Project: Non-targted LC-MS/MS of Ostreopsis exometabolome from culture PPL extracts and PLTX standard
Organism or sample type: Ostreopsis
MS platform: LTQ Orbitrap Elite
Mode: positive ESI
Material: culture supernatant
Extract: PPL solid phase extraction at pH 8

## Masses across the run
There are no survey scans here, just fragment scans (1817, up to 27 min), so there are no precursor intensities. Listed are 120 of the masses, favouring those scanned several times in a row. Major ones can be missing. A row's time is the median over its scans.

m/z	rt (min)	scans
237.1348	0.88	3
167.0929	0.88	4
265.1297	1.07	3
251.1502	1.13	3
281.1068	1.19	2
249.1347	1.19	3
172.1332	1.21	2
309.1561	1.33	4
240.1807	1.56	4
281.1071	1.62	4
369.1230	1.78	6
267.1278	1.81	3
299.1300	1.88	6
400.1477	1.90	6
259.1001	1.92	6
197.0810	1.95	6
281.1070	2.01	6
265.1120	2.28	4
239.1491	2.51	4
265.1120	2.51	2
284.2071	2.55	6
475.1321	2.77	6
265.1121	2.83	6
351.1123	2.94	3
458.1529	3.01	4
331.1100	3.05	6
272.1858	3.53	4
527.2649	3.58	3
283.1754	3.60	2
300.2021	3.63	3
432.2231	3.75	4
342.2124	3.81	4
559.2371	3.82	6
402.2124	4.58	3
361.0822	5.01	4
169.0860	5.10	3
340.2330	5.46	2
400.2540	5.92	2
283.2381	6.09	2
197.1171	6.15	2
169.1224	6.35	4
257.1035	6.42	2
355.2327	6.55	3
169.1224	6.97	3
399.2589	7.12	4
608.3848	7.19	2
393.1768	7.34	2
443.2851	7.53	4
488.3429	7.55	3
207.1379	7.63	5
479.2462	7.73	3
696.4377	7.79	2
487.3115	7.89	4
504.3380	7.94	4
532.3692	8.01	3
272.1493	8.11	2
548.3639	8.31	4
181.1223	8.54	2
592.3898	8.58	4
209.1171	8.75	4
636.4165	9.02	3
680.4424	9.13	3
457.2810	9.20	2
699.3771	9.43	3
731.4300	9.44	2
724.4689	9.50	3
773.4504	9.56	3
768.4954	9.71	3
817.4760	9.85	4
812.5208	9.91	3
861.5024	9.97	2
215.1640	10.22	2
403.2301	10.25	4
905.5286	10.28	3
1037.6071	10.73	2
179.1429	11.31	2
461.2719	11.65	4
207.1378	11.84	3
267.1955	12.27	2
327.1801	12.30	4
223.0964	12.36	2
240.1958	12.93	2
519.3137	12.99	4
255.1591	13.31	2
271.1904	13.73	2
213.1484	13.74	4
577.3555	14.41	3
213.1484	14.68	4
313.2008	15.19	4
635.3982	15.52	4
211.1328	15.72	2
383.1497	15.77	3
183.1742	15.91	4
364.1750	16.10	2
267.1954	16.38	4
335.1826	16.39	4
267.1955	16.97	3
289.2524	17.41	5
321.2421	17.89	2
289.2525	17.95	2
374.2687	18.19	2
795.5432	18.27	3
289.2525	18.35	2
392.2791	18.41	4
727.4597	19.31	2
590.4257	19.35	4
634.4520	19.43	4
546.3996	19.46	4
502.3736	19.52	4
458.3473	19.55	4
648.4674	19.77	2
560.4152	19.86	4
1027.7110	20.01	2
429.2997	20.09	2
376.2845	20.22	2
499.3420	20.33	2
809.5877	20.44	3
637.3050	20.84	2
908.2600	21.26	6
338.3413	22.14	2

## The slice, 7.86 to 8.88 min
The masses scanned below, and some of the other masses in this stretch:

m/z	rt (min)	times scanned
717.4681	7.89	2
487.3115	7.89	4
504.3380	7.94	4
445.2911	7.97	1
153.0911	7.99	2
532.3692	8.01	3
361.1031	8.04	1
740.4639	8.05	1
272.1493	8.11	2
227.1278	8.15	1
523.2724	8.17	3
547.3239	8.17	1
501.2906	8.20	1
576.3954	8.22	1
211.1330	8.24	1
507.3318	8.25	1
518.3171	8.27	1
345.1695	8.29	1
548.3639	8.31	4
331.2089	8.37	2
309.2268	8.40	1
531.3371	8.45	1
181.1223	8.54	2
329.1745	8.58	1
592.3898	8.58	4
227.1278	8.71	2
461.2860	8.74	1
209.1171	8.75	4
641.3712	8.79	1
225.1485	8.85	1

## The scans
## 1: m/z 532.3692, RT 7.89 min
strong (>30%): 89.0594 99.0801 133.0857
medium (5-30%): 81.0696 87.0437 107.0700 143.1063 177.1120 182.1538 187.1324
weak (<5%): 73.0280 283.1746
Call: By mass alone: 143.1063 C8H15O2+, 133.0857 C6H13O3+, 107.0700 C4H11O3+, 99.0801 C6H11O+, 89.0594 C4H9O2+, 87.0437 C4H7O2+, 81.0696 C6H9+. Commonly read as 133.0857 (polyethylene glycol unit), 89.0594 (polyethylene glycol unit), though other structures fit. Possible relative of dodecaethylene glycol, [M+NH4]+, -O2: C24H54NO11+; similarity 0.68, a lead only.

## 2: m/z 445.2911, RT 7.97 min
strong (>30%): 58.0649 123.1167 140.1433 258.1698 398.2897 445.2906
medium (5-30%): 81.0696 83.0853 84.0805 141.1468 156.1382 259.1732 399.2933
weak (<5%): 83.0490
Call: By mass alone: 156.1382 C9H18NO+, 140.1433 C9H18N+, 123.1167 C9H15+, 84.0805 C5H10N+, 83.0853 C6H11+, 81.0696 C6H9+, 58.0649 C3H8N+. Formula candidates: C22H41N2O7+ 0.21.

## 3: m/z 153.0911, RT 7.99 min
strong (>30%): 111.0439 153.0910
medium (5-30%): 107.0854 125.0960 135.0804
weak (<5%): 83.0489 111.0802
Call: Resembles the [M+H]+ spectrum of 2-Methyl-5-(prop-1-en-2-yl)cyclohex-3-enone (C=C(C)C1C=CC(C)C(=O)C1, m/z 151.1117); the precursor differs by +O -CH2. That gives C9H12O2 ([M+H]+).
Peaks:
153.0910 C9H13O2+ (precursor)
135.0804 C9H11O+
125.0960 C8H13O+
111.0802 C7H11O+
111.0439 C6H7O2+
107.0854 C8H11+
83.0489 C5H7O+

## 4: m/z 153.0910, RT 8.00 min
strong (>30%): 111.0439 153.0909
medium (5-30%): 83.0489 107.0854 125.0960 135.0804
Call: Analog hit: 2-Methyl-5-(prop-1-en-2-yl)cyclohex-3-enone | C=C(C)C1C=CC(C)C(=O)C1 | [M+H]+ | delta +1.9793 | +O -CH2. Formula C9H12O2, [M+H]+. The link is tentative.
Peaks:
153.0909 C9H13O2+ (precursor)
135.0804 C9H11O+
125.0960 C8H13O+
111.0439 C6H7O2+
107.0854 C8H11+
83.0489 C5H7O+

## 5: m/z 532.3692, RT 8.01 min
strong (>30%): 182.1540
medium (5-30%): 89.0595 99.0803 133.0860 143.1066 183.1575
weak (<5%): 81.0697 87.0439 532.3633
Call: By mass alone: 143.1066 C8H15O2+, 133.0860 C6H13O3+, 99.0803 C6H11O+, 89.0595 C4H9O2+. Commonly read as 133.0860 (polyethylene glycol unit), 89.0595 (polyethylene glycol unit), though other structures fit.

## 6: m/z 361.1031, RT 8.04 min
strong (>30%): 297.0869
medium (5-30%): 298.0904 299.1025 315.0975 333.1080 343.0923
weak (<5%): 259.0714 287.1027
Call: C17H17N2O7+; most likely C17H16N2O7 as [M+H]+. No structure assigned.
Peaks:
343.0923 C17H15N2O6+
333.1080 C16H17N2O6+
315.0975 C16H15N2O5+
299.1025 C16H15N2O4+
297.0869 C16H13N2O4+
259.0714 C13H11N2O4+
Structure candidates for C17H16N2O7 [M+H]+, most likely first:
Chandrananimycin E, O=C(CO)Nc1cc2c(cc1O)Oc1ccc(CO)cc1N2C(=O)CO 0.10
COc1ccc2[nH]c3c(c2c1)C=C(C(=O)O)NC3(CCC(=O)O)C(=O)O (in silico) 0.04
other 0.86

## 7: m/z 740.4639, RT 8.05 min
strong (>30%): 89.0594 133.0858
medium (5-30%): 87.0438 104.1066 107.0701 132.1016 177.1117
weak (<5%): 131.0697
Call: Likely HO-PEG16-OH, OCCOCCOCCOCCOCCOCCOCCOCCOCCOCCOCCOCCOCCOCCOCCOCCO (C32H66O17, [M+NH4]+).
Peaks:
177.1117 C8H17O4+ (*CCOCCOCCOCCO)
133.0858 C6H13O3+ (*CCOCCOCCO)
131.0697 C6H11O3+
107.0701 C4H11O3+ (*OCCOCCO)
89.0594 C4H9O2+ (*CCOCCO)
87.0438 C4H7O2+
Structure candidates for C32H66O17 [M+NH4]+, most likely first:
HO-PEG16-OH, OCCOCCOCCOCCOCCOCCOCCOCCOCCOCCOCCOCCOCCOCCOCCOCCO 0.83
other 0.17

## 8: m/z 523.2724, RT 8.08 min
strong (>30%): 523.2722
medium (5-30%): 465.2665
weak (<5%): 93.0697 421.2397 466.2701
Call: C22H44NaO12+; most likely C22H44O12 as [M+Na]+. No structure assigned. This ion alone may not settle the call.
Peaks:
523.2722 C22H44NaO12+ (precursor)
465.2665 C20H42NaO10+
93.0697 C7H9+

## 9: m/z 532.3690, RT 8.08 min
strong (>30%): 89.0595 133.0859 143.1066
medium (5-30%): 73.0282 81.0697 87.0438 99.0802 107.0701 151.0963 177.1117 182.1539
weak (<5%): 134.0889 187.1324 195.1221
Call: Tentative composition C24H54NO11+. The call may need more than this one scan.
Peaks:
195.1221 C8H19O5+
187.1324 C10H19O3+
182.1539 C11H20NO+
177.1117 C8H17O4+
151.0963 C6H15O4+
143.1066 C8H15O2+
133.0859 C6H13O3+
107.0701 C4H11O3+
99.0802 C6H11O+
89.0595 C4H9O2+
87.0438 C4H7O2+
81.0697 C6H9+
73.0282 C3H5O2+

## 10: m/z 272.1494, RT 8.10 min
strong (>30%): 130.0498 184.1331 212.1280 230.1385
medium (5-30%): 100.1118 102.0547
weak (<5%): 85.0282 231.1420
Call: Ion formula C13H22NO5+; adduct and structure open.
Peaks:
230.1385 C11H20NO4+
212.1280 C11H18NO3+
184.1331 C10H18NO2+
130.0498 C5H8NO3+
102.0547 C4H8NO2+
100.1118 C6H14N+

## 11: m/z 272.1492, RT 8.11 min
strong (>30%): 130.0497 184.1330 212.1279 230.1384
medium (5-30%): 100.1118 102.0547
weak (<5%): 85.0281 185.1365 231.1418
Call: Ion formula C13H22NO5+; adduct and structure open.
Peaks:
230.1384 C11H20NO4+
212.1279 C11H18NO3+
184.1330 C10H18NO2+
130.0497 C5H8NO3+
102.0547 C4H8NO2+
100.1118 C6H14N+
85.0281 C4H5O2+

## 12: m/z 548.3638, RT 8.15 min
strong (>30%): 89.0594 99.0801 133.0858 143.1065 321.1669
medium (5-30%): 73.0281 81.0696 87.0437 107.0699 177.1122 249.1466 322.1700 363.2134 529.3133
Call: C24H54NO12+; most likely C24H50O12 as [M+NH4]+. No structure assigned.
Peaks:
177.1122 C8H17O4+
143.1065 C8H15O2+
133.0858 C6H13O3+
107.0699 C4H11O3+
99.0801 C6H11O+
89.0594 C4H9O2+
87.0437 C4H7O2+
81.0696 C6H9+
73.0281 C3H5O2+
Structure candidates for C24H50O12 [M+NH4]+, most likely first:
CCC(COCCOCCOCCO)(COCCOCCOCCO)COCCOCCOCCO 0.11
CCC(O)COCCOCCOCCOCCOCCOCCOCCOCCOCCOCCO 0.05
OCCOCCOCCOCCOCCOCCCCC(O)COCCOCCOCCOCCO (in silico) 0.04
OCCOCCOCCOCCOCCOCCCCOCCOCCOCCOCCOCCO (in silico) 0.03
other 0.77

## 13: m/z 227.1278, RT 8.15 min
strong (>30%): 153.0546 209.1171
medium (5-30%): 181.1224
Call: C12H19O4+; most likely C12H18O4 as [M+H]+. No structure assigned. A better scan would help confirm this.
Peaks:
209.1171 C12H17O3+
181.1224 C11H17O2+
153.0546 C8H9O3+

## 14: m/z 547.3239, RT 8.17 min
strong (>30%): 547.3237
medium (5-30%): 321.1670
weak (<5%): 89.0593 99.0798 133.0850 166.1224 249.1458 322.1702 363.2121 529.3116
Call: Tentative composition C29H48NaO8+.
Peaks:
547.3237 C29H48NaO8+ (precursor)
529.3116 C29H46NaO7+
321.1670 C16H26NaO5+
249.1458 C13H22NaO3+
99.0798 C6H11O+
Structure candidates for C29H48O8 [M+Na]+, most likely first:
CC(C)(O)C(CO)CC(O)C(C)(O)C1CCC2(O)C3=CC(=O)C4(C)CC(O)C(O)CC4(C)C3CCC12C 0.13
CCC(CC(O)C(C)(O)C1CCC2(O)C3=CC(=O)C4CC(O)C(O)C(O)C4(C)C3CCC12C)C(C)(C)O 0.04
other 0.83

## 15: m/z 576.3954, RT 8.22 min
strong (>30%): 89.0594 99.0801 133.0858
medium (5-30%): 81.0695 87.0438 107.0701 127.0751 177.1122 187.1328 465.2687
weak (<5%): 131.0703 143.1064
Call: Tentative composition C26H58NO12+.
Peaks:
187.1328 C10H19O3+
177.1122 C8H17O4+
143.1064 C8H15O2+
133.0858 C6H13O3+
131.0703 C6H11O3+
127.0751 C7H11O2+
107.0701 C4H11O3+
99.0801 C6H11O+
89.0594 C4H9O2+
87.0438 C4H7O2+
81.0695 C6H9+
Structure candidates for C26H54O12 [M+NH4]+, most likely first:
CCCCOCCOCCOCCOCCOCCOCCOCCOCCOCCOCCOCCO 0.22
other 0.78

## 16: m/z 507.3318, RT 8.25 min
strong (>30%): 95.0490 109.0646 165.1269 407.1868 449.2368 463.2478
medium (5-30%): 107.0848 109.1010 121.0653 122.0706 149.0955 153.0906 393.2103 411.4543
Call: Tentative composition C29H47O7+.
Peaks:
165.1269 C11H17O+
153.0906 C9H13O2+
149.0955 C10H13O+
121.0653 C8H9O+
109.1010 C8H13+
109.0646 C7H9O+
107.0848 C8H11+
95.0490 C6H7O+

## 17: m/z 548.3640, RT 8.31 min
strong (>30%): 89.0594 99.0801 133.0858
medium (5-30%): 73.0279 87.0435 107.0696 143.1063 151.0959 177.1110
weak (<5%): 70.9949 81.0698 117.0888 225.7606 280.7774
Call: C24H54NO12+; most likely C24H50O12 as [M+NH4]+. No structure assigned. Likely class: Organooxygen compounds.
Peaks:
177.1110 C8H17O4+
151.0959 C6H15O4+
143.1063 C8H15O2+
133.0858 C6H13O3+
107.0696 C4H11O3+
99.0801 C6H11O+
89.0594 C4H9O2+
87.0435 C4H7O2+
81.0698 C6H9+
73.0279 C3H5O2+

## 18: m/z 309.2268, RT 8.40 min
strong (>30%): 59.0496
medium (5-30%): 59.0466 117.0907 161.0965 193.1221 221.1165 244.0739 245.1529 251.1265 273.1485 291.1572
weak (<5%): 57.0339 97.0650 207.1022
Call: Tentative composition C15H33O6+.
Peaks:
193.1221 C12H17O2+
161.0965 C11H13O+
117.0907 C6H13O2+
97.0650 C6H9O+
59.0496 C3H7O+
57.0339 C3H5O+
Structure candidates for C15H32O6 [M+H]+, most likely first:
PPG (5), CC(O)COC(C)COC(C)COC(C)COC(C)CO 0.18
CC(O)COCC(C)OC(C)COCC(C)OC(C)CO 0.05
CC(O)COC(C)COCC(C)OCC(C)OCC(C)O 0.04
other 0.73

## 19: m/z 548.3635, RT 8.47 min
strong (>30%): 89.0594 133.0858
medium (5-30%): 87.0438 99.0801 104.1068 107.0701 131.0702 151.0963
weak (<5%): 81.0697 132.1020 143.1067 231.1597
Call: C24H54NO12+; most likely C24H50O12 as [M+NH4]+. No structure assigned. Likely class: Organooxygen compounds.
Peaks:
151.0963 C6H15O4+
143.1067 C8H15O2+
133.0858 C6H13O3+
131.0702 C6H11O3+
107.0701 C4H11O3+
99.0801 C6H11O+
89.0594 C4H9O2+
87.0438 C4H7O2+
81.0697 C6H9+
Structure candidates for C24H50O12 [M+NH4]+, most likely first:
CCC(COCCOCCOCCO)(COCCOCCOCCO)COCCOCCOCCO 0.11
CCC(O)COCCOCCOCCOCCOCCOCCOCCOCCOCCOCCO 0.05
OCCOCCOCCOCCOCCOCCCCC(O)COCCOCCOCCOCCO (in silico) 0.04
OCCOCCOCCOCCOCCOCCCCOCCOCCOCCOCCOCCO (in silico) 0.03
other 0.77

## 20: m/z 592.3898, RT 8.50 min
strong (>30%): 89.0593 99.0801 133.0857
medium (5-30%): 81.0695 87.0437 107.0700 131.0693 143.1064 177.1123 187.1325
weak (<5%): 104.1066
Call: C26H58NO13+; most likely C26H54O13 as [M+NH4]+. No structure assigned.
Peaks:
187.1325 C10H19O3+
177.1123 C8H17O4+
143.1064 C8H15O2+
133.0857 C6H13O3+
131.0693 C6H11O3+
107.0700 C4H11O3+
99.0801 C6H11O+
89.0593 C4H9O2+
87.0437 C4H7O2+
81.0695 C6H9+

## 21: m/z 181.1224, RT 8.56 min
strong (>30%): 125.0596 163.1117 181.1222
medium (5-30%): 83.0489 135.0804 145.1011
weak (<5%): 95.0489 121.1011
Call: Ion formula C11H17O2+; adduct and structure open.
Peaks:
181.1222 C11H17O2+ (precursor)
163.1117 C11H15O+
145.1011 C11H13+
135.0804 C9H11O+
125.0596 C7H9O2+
121.1011 C9H13+
83.0489 C5H7O+

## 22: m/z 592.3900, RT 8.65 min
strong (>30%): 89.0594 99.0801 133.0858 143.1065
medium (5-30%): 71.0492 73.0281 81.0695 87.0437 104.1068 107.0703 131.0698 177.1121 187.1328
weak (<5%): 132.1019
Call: C26H58NO13+; most likely C26H54O13 as [M+NH4]+. No structure assigned.
Peaks:
187.1328 C10H19O3+
177.1121 C8H17O4+
143.1065 C8H15O2+
133.0858 C6H13O3+
131.0698 C6H11O3+
107.0703 C4H11O3+
99.0801 C6H11O+
89.0594 C4H9O2+
87.0437 C4H7O2+
81.0695 C6H9+
73.0281 C3H5O2+
71.0492 C4H7O+

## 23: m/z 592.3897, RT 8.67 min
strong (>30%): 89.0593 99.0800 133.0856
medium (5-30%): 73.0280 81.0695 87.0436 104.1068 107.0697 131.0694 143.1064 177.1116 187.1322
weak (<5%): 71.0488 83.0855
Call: C26H58NO13+; most likely C26H54O13 as [M+NH4]+. No structure assigned. Likely class: Organooxygen compounds.
Peaks:
187.1322 C10H19O3+
177.1116 C8H17O4+
143.1064 C8H15O2+
133.0856 C6H13O3+
131.0694 C6H11O3+
107.0697 C4H11O3+
99.0800 C6H11O+
89.0593 C4H9O2+
87.0436 C4H7O2+
81.0695 C6H9+
73.0280 C3H5O2+
71.0488 C4H7O+

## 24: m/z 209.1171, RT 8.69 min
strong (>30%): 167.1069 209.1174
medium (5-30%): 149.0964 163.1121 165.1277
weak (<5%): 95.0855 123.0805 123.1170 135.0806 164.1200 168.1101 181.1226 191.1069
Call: Ion formula C12H17O3+; adduct and structure open.
Peaks:
209.1174 C12H17O3+ (precursor)
191.1069 C12H15O2+
181.1226 C11H17O2+
167.1069 C10H15O2+
165.1277 C11H17O+
163.1121 C11H15O+
149.0964 C10H13O+
135.0806 C9H11O+
123.0805 C8H11O+
95.0855 C7H11+

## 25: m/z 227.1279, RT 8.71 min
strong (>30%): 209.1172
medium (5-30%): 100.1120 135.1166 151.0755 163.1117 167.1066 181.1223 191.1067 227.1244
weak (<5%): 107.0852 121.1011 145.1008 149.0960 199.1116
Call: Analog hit: Loliolide | CC1(C)CC(O)CC2(C)OC(=O)C=C12 | [M+H]+ | delta +30.0106 | +CH2O. That gives C12H18O4 ([M+H]+). The scaffold is a hypothesis.
Peaks:
209.1172 C12H17O3+
191.1067 C12H15O2+
181.1223 C11H17O2+
167.1066 C10H15O2+
163.1117 C11H15O+
151.0755 C9H11O2+
149.0960 C10H13O+
135.1166 C10H15+
107.0852 C8H11+

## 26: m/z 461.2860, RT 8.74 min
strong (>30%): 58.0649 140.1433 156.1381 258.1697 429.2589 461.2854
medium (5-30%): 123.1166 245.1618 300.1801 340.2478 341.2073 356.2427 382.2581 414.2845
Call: Neutral losses: CH4O to 429.2589. By mass alone: 156.1381 C9H18NO+, 140.1433 C9H18N+, 123.1166 C9H15+, 58.0649 C3H8N+. Formula candidates: C22H41N2O8+ 0.27.

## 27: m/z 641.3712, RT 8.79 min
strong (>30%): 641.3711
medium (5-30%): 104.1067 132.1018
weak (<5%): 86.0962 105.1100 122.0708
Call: Tentative composition C28H58NaO14+. This ion alone may not settle the call.

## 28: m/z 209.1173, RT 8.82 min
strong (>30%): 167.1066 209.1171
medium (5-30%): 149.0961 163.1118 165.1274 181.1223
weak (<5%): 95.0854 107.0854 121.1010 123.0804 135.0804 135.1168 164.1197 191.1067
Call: Elutes with scan 25, and together they fit one molecule, C12H18O4, as [M+H]+ there and [M+H-H2O]+ here. That would make the ion C12H17O3+.
Peaks:
209.1171 C12H17O3+ (precursor)
191.1067 C12H15O2+
181.1223 C11H17O2+
167.1066 C10H15O2+
165.1274 C11H17O+
163.1118 C11H15O+
149.0961 C10H13O+
135.0804 C9H11O+
123.0804 C8H11O+
121.1010 C9H13+
107.0854 C8H11+
95.0854 C7H11+

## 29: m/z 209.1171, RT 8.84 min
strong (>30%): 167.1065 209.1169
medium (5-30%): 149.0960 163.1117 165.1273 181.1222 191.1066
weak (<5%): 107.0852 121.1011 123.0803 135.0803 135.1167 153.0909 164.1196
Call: Comes out with scan 25, and together they fit one molecule, C12H18O4, as [M+H]+ there and [M+H-H2O]+ here. The ion is then C12H17O3+.
Peaks:
209.1169 C12H17O3+ (precursor)
191.1066 C12H15O2+
181.1222 C11H17O2+
167.1065 C10H15O2+
165.1273 C11H17O+
163.1117 C11H15O+
153.0909 C9H13O2+
149.0960 C10H13O+
135.1167 C10H15+
135.0803 C9H11O+
123.0803 C8H11O+
121.1011 C9H13+
107.0852 C8H11+

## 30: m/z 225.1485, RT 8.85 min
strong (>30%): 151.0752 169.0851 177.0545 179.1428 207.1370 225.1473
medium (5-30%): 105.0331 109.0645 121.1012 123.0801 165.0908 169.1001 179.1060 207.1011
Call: Ion formula C13H21O3+; adduct and structure open.
Peaks:
225.1473 C13H21O3+ (precursor)
207.1370 C13H19O2+
179.1428 C12H19O+
179.1060 C11H15O2+
169.0851 C9H13O3+
165.0908 C10H13O2+
151.0752 C9H11O2+
123.0801 C8H11O+
121.1012 C9H13+
109.0645 C7H9O+
105.0331 C7H5O+
Structure candidates for C13H20O3 [M+H]+, most likely first:
Cadopherone D, CCC(C)C1=C2C(=O)OCC2C(C)C(C)O1 0.15
CCC(=O)C(C)C1=C(C)C(=O)C(C)C(C)O1 0.05
Cadopherone A, CCC(C)C1=C2C(=O)OC(C)C(C)C2CO1 0.05
other 0.75

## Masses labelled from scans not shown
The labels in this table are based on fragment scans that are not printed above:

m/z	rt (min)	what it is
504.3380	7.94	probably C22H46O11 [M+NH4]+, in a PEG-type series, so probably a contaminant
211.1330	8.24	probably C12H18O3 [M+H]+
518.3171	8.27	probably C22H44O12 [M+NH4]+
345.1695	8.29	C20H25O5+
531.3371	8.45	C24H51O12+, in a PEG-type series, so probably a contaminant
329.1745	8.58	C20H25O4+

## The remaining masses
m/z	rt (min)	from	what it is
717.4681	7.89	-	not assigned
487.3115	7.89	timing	probably [M+H]+ of the molecule that gives 504.3380 (C22H46O11), in a PEG-type series, so probably a contaminant
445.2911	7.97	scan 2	not assigned
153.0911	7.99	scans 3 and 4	probably C9H12O2 [M+H]+
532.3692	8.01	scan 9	tentatively C24H54NO11+
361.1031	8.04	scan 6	probably C17H16N2O7 [M+H]+
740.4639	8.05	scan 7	likely HO-PEG16-OH, C32H66O17 [M+NH4]+, usually a lab contaminant
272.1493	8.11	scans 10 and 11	C13H22NO5+
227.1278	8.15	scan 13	probably C12H18O4 [M+H]+
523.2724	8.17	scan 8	probably C22H44O12 [M+Na]+
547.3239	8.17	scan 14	tentatively C29H48NaO8+
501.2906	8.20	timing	probably [M+H]+ of the molecule that gives 523.2724 (C22H44O12)
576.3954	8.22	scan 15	tentatively C26H58NO12+
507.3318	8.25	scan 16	tentatively C29H47O7+
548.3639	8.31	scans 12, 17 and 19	probably C24H50O12 [M+NH4]+, in a PEG-type series, so probably a contaminant
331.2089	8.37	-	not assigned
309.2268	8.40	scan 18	tentatively C15H33O6+
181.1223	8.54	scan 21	C11H17O2+
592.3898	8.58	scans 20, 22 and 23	probably C26H54O13 [M+NH4]+, in a PEG-type series, so probably a contaminant
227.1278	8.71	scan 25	probably C12H18O4 [M+H]+
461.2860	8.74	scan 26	not assigned
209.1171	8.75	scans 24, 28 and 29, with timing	probably [M+H-H2O]+ of the molecule that gives 227.1278 (C12H18O4)
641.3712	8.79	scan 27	tentatively C28H58NaO14+
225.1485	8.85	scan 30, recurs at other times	C13H21O3+ (perhaps background, or a peak's tail)

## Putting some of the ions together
- At 7.94 min, 2 masses probably come from one molecule, C22H46O11, in a PEG-type series, so probably a contaminant: 504.3380 [M+NH4]+ and 487.3115 [M+H]+.
- At 8.17 min, 2 masses probably come from one molecule, C22H44O12: 523.2724 [M+Na]+ and 501.2906 [M+H]+.
- At 8.71 min, 2 masses probably come from one molecule, C12H18O4: 227.1278 [M+H]+ and 209.1171 [M+H-H2O]+.